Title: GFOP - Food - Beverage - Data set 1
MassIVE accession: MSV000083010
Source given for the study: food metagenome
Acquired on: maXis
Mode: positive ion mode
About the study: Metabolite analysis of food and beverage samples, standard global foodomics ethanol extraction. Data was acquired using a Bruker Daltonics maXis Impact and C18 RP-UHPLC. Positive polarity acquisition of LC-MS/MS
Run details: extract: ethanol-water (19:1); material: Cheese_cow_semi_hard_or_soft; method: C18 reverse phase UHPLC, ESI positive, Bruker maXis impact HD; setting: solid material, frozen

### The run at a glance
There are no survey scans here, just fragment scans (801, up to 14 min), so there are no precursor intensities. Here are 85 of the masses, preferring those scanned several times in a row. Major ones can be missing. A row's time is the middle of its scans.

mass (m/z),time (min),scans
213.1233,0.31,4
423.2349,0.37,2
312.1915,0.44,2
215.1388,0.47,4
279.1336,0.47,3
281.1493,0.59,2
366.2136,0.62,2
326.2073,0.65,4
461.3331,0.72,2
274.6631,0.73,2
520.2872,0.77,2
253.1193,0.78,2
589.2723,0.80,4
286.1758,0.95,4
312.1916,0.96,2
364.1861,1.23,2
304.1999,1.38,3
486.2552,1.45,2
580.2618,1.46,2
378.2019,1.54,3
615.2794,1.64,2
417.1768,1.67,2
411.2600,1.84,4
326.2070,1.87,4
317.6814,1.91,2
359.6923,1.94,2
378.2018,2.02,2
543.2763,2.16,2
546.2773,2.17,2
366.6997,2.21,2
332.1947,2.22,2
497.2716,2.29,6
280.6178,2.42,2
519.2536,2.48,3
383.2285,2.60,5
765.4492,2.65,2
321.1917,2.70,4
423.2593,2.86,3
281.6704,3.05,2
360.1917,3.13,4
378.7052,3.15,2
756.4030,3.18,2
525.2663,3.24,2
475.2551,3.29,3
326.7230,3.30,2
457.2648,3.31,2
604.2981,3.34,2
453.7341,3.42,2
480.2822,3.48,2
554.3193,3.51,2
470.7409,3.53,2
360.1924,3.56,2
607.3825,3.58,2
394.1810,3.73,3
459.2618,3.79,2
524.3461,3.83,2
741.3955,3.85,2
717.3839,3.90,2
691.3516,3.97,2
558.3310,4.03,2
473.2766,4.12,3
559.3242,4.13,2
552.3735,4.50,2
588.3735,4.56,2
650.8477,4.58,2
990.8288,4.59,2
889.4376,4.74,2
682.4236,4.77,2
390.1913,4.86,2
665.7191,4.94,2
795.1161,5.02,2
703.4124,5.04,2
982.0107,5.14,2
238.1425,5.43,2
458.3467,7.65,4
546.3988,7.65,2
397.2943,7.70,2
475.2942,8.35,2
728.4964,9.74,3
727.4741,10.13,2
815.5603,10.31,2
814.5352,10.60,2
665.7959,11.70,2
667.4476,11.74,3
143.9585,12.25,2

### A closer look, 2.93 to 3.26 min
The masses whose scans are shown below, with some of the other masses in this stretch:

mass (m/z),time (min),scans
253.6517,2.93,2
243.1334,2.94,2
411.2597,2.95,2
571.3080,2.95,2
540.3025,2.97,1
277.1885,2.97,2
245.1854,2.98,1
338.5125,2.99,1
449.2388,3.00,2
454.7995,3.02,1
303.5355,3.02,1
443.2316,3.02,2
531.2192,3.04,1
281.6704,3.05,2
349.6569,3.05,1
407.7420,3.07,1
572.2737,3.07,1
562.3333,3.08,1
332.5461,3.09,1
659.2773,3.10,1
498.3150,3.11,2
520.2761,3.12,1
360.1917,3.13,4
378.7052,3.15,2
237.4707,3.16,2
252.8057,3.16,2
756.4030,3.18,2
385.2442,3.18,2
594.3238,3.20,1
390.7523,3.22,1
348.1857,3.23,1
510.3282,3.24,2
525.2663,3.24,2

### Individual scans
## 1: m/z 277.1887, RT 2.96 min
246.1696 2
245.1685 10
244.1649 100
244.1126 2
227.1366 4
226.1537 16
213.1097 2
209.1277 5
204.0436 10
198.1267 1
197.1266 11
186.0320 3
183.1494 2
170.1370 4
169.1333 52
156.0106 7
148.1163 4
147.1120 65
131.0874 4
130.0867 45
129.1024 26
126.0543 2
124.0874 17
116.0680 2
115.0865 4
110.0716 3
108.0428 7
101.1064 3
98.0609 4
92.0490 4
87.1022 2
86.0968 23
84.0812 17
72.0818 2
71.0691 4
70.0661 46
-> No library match. No formula scored well. By mass alone: 169.1333 C9H17N2O+, 147.1120 C6H15N2O2+, 130.0867 C6H12NO2+, 129.1024 C6H13N2O+, 86.0968 C5H12N+, 84.0812 C5H10N+. Often a marker: 86.0968 (leucine or isoleucine immonium), 84.0812 (lysine or pipecolate immonium); isomers are possible.

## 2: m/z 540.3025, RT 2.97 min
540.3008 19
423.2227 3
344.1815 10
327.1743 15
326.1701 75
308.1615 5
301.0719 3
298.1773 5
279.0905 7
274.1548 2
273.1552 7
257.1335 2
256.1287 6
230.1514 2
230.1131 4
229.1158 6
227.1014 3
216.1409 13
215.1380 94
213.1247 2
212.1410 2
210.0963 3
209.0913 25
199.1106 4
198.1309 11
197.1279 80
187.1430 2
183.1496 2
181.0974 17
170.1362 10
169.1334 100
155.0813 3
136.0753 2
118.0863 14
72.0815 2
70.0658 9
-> Likely formula C25H41N5O8 ([M+H]+, ion C25H42N5O8+). (p = 0.99).
Possible structures for C25H41N5O8 [M+H]+ (probability): CC(C)C(NC(=O)C1CCCN1C(=O)C(CCC(=O)O)NC(=O)C(NC(=O)C1CCCN1)C(C)C)C(=O)O (in silico) 0.10; not listed 0.90
Fragment ions: 70.0658 C4H8N+; 118.0863 C5H12NO2+; 169.1334 C9H17N2O+; 181.0974 C9H13N2O2+; 197.1279 C10H17N2O2+; 209.0913 C10H13N2O3+; 215.1380 C10H19N2O3+; 256.1287 C11H18N3O4+; 273.1552 C11H21N4O4+; 279.0905 C20H11N2+; 326.1701 C15H24N3O5+; 344.1815 C15H26N3O6+; 540.3008 C25H42N5O8+ precursor

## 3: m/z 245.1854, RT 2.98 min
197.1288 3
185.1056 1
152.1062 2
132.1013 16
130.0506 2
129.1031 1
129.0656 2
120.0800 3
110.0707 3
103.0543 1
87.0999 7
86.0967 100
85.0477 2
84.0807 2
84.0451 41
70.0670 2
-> Likely Leucylleucine, CC(C)CC(N)C(=O)NC(CC(C)C)C(=O)O or a close isomer (C12H24N2O3, [M+H]+). (p = 0.79).
Possible structures for C12H24N2O3 [M+H]+ (probability): Leucylleucine, CC(C)CC(N)C(=O)NC(CC(C)C)C(=O)O 0.22; H-Leu-Ile-OH, CCC(C)C(NC(=O)C(N)CC(C)C)C(=O)O 0.11; H-Ile-Leu-OH, CCC(C)C(N)C(=O)NC(CC(C)C)C(=O)O 0.06; Isoleucylisoleucine, CCC(C)C(N)C(=O)NC(C(=O)O)C(C)CC 0.03; not listed 0.58
Fragment ions: 84.0451 C4H6NO+; 86.0967 C5H12N+; 132.1013 C6H14NO2+

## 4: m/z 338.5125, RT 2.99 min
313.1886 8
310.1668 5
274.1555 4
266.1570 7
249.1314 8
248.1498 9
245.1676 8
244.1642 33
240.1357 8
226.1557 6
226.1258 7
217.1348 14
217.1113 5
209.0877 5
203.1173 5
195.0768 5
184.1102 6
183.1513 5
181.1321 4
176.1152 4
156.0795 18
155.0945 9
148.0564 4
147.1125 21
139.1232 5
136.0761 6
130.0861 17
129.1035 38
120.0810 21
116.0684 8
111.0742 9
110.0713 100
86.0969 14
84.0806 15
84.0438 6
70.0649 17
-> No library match. No formula scored well. By mass alone: 136.0761 C8H10NO+, 130.0861 C6H12NO2+, 110.0713 C5H8N3+, 86.0969 C5H12N+, 84.0806 C5H10N+, 84.0438 C4H6NO+, 70.0649 C4H8N+. Often a marker: 110.0713 (histidine immonium), 70.0649 (proline immonium); isomers are possible.

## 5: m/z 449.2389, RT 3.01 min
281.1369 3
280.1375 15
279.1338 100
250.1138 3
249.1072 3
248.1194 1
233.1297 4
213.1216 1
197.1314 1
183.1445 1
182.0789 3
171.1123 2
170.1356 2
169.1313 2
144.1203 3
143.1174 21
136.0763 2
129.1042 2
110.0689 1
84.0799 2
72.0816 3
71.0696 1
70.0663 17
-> Likely formula C22H32N4O6 ([M+H]+, ion C22H33N4O6+). (p = 0.98). Class: Polypeptides.
Possible structures for C22H32N4O6 [M+H]+ (probability): CCC(C)C(NC(=O)CN)C(=O)N1CCCC1C(=O)NC(Cc1ccc(O)cc1)C(=O)O (in silico) 0.17; CC(N)C(=O)NC(C(=O)N1CCCC1C(=O)NC(Cc1ccc(O)cc1)C(=O)O)C(C)C (in silico) 0.03; CC(C)CC(NC(=O)CN)C(=O)N1CCCC1C(=O)NC(Cc1ccc(O)cc1)C(=O)O (in silico) 0.03; not listed 0.77
Fragment ions: 143.1174 C7H15N2O+; 279.1338 C14H19N2O4+

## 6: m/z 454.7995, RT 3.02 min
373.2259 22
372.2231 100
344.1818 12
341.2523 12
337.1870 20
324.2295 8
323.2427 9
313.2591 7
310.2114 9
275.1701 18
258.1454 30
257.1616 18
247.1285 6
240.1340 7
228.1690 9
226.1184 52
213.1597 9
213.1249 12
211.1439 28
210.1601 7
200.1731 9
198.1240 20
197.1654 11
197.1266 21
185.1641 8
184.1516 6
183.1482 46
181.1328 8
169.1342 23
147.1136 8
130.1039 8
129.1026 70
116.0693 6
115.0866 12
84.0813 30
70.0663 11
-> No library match. No formula scored well. By mass alone: 129.1026 C6H13N2O+, 115.0866 C5H11N2O+.

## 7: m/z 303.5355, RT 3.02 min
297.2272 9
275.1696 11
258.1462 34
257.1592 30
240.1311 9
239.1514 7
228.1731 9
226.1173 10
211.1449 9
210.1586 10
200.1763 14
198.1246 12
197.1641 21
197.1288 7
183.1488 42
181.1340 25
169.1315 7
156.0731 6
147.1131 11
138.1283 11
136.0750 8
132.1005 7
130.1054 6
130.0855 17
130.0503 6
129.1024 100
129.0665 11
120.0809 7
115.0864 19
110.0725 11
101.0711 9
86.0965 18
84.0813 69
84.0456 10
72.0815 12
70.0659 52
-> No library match. No formula scored well. By mass alone: 101.0711 C4H9N2O+, 86.0965 C5H12N+, 84.0813 C5H10N+. Often a marker: 86.0965 (leucine or isoleucine immonium), 84.0813 (lysine or pipecolate immonium); isomers are possible.

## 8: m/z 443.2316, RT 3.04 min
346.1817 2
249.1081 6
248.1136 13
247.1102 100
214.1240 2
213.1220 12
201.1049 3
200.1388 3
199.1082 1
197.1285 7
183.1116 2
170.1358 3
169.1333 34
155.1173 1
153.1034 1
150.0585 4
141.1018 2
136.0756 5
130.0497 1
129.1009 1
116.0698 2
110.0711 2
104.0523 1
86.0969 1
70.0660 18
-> Likely formula C20H34N4O5S ([M+H]+, ion C20H35N4O5S+). (p = 0.98).
Possible structures for C20H34N4O5S [M+H]+ (probability): CSCCC(NC(=O)C1CCCN1C(=O)C(NC(=O)C1CCCN1)C(C)C)C(=O)O (in silico) 0.21; not listed 0.79
Fragment ions: 70.0660 C4H8N+; 136.0756 C8H10NO+; 150.0585 C5H12NO2S+; 169.1333 C9H17N2O+; 197.1285 C10H17N2O2+; 247.1102 C10H19N2O3S+

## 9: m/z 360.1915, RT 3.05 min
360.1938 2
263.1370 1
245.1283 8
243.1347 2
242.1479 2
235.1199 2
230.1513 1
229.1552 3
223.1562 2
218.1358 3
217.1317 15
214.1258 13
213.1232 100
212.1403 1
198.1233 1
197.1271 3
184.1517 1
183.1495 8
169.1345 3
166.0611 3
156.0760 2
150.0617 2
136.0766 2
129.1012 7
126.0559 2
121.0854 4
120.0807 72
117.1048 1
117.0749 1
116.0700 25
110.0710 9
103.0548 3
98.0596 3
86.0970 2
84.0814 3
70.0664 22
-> Likely Phe-Pro-Pro, NC(Cc1ccccc1)C(=O)N1CCCC1C(=O)N1CCCC1C(=O)O or a close isomer (C19H25N3O4, [M+H]+). (p = 0.74).
Fragment ions: 110.0710 C5H8N3+; 116.0700 C5H10NO2+; 129.1012 C6H13N2O+; 183.1495 C10H19N2O+; 213.1232 C10H17N2O3+; 245.1283 C14H17N2O2+; 360.1938 C19H26N3O4+ precursor

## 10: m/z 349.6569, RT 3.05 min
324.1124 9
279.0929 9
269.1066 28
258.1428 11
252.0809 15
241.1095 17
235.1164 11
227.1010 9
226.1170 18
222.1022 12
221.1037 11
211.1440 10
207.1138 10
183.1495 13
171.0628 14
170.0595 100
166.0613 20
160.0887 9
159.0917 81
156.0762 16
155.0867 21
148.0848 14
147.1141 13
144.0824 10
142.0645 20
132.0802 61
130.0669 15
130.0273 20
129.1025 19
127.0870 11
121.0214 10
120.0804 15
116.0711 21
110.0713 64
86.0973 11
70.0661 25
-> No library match. No formula scored well. By mass alone: 142.0645 C10H8N+, 132.0802 C9H10N+, 129.1025 C6H13N2O+, 127.0870 C6H11N2O+, 116.0711 C5H10NO2+, 110.0713 C5H8N3+. Often a marker: 110.0713 (histidine immonium); isomers are possible.

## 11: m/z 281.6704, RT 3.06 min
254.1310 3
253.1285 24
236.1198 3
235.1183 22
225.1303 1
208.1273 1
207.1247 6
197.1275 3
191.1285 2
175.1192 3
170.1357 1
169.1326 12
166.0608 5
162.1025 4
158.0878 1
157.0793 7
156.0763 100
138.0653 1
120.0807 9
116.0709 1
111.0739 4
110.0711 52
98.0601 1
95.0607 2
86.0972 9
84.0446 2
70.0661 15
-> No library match. No formula scored well.

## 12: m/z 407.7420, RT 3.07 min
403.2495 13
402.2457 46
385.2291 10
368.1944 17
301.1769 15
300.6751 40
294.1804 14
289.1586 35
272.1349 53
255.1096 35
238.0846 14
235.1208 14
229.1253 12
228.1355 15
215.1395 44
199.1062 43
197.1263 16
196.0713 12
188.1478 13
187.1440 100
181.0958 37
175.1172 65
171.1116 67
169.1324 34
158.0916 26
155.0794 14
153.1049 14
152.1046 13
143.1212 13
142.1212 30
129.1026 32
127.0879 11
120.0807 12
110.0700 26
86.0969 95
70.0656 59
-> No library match. No formula scored well. By mass alone: 158.0916 C6H12N3O2+, 129.1026 C6H13N2O+, 86.0969 C5H12N+, 70.0656 C4H8N+. Often a marker: 86.0969 (leucine or isoleucine immonium), 70.0656 (proline immonium); isomers are possible.

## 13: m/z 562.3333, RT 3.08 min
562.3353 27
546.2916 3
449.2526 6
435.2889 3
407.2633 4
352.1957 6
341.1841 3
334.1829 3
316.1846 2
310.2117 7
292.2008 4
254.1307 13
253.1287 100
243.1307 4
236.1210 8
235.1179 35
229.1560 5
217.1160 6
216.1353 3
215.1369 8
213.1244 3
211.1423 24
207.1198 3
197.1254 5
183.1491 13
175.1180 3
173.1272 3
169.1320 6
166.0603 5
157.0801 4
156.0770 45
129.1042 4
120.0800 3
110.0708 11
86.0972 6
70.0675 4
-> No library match. No formula scored well. By mass alone: 166.0603 C7H8N3O2+, 110.0708 C5H8N3+.

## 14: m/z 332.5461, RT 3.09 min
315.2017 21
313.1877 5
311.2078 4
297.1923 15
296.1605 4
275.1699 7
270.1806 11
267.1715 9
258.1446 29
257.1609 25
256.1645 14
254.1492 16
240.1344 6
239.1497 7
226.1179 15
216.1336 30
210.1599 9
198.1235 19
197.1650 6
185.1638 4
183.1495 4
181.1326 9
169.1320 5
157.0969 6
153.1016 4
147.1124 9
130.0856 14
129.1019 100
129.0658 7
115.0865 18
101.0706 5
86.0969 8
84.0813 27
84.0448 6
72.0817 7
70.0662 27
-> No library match. No formula scored well. By mass alone: 129.1019 C6H13N2O+, 129.0658 C5H9N2O2+, 115.0865 C5H11N2O+, 86.0969 C5H12N+, 84.0813 C5H10N+, 84.0448 C4H6NO+. Often a marker: 84.0813 (lysine or pipecolate immonium); isomers are possible.

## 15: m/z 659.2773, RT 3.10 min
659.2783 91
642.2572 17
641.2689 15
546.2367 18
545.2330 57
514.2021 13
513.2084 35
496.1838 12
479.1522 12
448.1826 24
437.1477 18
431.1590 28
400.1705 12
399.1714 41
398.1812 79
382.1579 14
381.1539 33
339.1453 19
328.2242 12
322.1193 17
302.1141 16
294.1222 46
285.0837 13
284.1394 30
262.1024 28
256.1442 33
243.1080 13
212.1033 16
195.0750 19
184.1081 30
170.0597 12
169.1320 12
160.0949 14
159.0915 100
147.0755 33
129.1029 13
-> Likely NC(=O)CCC(NC(=O)C(CC(=O)O)NC(=O)C(Cc1c[nH]c2ccccc12)NC(=O)C1CCCN1C(=O)C(N)CC(N)=O)C(=O)O or a close isomer (C29H38N8O10, [M+H]+). (p = 0.71).
Fragment ions: 129.1029 C6H13N2O+; 147.0755 C5H11N2O3+; 159.0915 C10H11N2+; 170.0597 C11H8NO+; 184.1081 C8H14N3O2+; 195.0750 C7H9N5O2+•; 212.1033 C9H14N3O3+; 256.1442 C15H18N3O+; 262.1024 C9H16N3O6+; 284.1394 C16H18N3O2+; 328.2242 C17H26N7+; 339.1453 C18H19N4O3+; 400.1705 C17H26N3O8+; 431.1590 C25H23N2O5+; 448.1826 C20H26N5O7+; 479.1522 C19H23N6O9+; 513.2084 C24H29N6O7+; 514.2021 C23H28N7O7+; 545.2330 C25H33N6O8+; 641.2689 C29H37N8O9+ loss of H2O; 659.2783 C29H39N8O10+ precursor

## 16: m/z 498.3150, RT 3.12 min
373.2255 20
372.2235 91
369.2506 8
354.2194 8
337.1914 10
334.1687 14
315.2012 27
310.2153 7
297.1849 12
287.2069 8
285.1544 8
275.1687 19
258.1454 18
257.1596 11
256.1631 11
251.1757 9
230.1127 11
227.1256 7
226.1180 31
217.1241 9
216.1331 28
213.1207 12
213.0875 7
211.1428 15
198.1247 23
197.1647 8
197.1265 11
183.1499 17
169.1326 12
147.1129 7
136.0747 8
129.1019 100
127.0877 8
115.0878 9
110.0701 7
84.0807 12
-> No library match. No formula scored well. By mass alone: 147.1129 C6H15N2O2+, 129.1019 C6H13N2O+, 84.0807 C5H10N+.

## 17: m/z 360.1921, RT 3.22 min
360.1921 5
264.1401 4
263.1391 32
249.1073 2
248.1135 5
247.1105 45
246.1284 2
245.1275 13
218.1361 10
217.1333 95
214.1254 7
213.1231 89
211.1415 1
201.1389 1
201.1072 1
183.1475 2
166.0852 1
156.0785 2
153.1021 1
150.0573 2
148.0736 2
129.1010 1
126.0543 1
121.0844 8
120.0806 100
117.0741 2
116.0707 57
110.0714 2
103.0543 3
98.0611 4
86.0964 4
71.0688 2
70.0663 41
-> Likely Phe-Pro-Pro, NC(Cc1ccccc1)C(=O)N1CCCC1C(=O)N1CCCC1C(=O)O or a close isomer (C19H25N3O4, [M+H]+). (p = 0.73).
Fragment ions: 116.0707 C5H10NO2+; 213.1231 C10H17N2O3+; 217.1333 C13H17N2O+; 245.1275 C14H17N2O2+; 247.1105 C18H15O+; 263.1391 C14H19N2O3+ loss of C5H7NO; 360.1921 C19H26N3O4+ precursor

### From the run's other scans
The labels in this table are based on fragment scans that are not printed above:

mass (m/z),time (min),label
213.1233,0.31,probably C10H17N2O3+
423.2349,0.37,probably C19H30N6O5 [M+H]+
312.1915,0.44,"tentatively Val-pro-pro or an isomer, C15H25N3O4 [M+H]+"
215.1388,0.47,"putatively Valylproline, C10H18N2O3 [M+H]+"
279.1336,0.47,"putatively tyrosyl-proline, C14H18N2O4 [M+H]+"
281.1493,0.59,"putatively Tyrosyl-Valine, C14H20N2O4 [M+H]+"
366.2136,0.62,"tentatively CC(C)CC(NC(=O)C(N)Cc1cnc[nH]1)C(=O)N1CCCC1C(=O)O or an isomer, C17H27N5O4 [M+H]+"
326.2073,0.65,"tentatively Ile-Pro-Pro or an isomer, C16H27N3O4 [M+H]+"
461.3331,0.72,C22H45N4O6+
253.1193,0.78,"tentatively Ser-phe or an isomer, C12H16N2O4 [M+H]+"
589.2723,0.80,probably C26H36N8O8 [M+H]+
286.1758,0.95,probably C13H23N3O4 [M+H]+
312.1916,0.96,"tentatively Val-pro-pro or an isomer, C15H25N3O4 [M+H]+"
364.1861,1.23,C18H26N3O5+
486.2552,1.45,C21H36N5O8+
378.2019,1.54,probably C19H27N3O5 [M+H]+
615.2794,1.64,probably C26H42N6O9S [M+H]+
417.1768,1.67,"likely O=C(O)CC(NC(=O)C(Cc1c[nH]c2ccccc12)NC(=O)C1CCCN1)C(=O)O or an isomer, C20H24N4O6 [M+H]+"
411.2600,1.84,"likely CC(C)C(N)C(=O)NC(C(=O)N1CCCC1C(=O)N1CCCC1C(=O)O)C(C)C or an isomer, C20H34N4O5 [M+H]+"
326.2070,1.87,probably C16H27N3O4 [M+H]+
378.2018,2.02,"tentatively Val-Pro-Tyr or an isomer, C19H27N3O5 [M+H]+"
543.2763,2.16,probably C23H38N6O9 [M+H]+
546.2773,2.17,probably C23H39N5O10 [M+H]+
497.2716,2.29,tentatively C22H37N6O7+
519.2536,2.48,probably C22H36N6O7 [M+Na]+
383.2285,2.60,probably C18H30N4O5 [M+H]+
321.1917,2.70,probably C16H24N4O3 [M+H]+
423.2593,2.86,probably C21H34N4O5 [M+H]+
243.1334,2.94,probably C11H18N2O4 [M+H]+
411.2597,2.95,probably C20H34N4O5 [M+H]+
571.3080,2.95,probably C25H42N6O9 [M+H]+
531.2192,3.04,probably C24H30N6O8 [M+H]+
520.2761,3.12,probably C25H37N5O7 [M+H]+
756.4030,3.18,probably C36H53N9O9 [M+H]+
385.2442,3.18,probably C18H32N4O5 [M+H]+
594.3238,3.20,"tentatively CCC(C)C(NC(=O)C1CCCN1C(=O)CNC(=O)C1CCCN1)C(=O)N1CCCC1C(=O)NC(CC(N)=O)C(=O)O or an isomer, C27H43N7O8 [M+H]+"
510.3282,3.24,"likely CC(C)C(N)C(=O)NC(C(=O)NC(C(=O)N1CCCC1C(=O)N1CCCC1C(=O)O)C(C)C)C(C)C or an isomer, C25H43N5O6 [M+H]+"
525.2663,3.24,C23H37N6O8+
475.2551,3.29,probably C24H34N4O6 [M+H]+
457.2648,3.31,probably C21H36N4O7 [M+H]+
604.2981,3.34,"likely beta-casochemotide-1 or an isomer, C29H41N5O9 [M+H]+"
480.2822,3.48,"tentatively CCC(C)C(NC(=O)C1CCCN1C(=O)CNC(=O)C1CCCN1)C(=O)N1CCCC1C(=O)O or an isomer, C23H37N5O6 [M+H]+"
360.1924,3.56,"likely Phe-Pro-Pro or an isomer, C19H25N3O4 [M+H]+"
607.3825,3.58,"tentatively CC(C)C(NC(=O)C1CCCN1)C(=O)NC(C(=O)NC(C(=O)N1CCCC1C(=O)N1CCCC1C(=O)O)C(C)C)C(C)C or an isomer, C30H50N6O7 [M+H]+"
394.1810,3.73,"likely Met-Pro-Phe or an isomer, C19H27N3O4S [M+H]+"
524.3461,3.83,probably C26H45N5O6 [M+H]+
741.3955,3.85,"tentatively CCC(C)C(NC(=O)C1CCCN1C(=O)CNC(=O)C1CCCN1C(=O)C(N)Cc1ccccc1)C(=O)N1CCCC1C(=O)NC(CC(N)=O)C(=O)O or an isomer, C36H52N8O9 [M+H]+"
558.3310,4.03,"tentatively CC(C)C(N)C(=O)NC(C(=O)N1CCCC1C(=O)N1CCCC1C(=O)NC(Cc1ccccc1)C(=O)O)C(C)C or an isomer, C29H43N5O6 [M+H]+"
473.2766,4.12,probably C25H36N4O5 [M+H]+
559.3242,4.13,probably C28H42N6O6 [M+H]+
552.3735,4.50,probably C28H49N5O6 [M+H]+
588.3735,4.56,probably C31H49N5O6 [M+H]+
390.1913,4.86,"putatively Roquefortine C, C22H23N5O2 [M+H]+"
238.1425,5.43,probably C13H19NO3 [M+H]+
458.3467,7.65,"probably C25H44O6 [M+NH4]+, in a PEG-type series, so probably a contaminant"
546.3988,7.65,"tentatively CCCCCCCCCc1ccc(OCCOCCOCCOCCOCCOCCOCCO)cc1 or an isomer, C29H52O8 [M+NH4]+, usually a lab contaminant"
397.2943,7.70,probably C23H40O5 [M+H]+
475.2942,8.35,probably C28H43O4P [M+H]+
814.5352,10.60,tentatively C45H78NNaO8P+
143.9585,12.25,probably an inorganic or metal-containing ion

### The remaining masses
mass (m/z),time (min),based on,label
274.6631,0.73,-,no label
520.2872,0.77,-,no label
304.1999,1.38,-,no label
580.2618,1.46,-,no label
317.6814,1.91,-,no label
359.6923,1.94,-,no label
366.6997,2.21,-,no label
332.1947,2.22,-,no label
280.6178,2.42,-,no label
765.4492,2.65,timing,probably [2M+H]+ of the molecule that gives 383.2285 (C18H30N4O5)
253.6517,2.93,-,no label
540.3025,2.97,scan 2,probably C25H41N5O8 [M+H]+
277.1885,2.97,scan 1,no label
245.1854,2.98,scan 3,"likely Leucylleucine or an isomer, C12H24N2O3 [M+H]+"
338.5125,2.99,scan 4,no label
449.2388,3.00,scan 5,probably C22H32N4O6 [M+H]+
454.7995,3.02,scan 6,no label
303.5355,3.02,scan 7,no label
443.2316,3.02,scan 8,probably C20H34N4O5S [M+H]+
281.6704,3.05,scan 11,no label
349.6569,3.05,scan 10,no label
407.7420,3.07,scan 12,no label
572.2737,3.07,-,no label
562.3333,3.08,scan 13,no label
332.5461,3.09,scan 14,no label
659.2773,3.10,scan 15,"likely NC(=O)CCC(NC(=O)C(CC(=O)O)NC(=O)C(Cc1c[nH]c2ccccc12)NC(=O)C1CCCN1C(=O)C(N)CC(N)=O)C(=O)O or an isomer, C29H38N8O10 [M+H]+"
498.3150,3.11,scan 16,no label
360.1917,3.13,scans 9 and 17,"likely Phe-Pro-Pro or an isomer, C19H25N3O4 [M+H]+"
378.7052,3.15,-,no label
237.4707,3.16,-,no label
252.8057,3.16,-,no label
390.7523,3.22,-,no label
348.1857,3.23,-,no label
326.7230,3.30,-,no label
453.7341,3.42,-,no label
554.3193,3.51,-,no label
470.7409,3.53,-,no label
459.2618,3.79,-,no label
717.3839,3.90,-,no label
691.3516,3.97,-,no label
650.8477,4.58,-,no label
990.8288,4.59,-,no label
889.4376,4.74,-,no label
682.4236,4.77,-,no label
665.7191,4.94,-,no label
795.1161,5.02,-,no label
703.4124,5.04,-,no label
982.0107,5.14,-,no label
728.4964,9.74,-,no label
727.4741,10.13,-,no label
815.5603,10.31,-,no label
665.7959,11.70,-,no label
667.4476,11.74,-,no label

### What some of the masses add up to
- At 2.60 min, 2 masses probably come from one molecule, C18H30N4O5: 383.2285 [M+H]+ and 765.4492 [2M+H]+.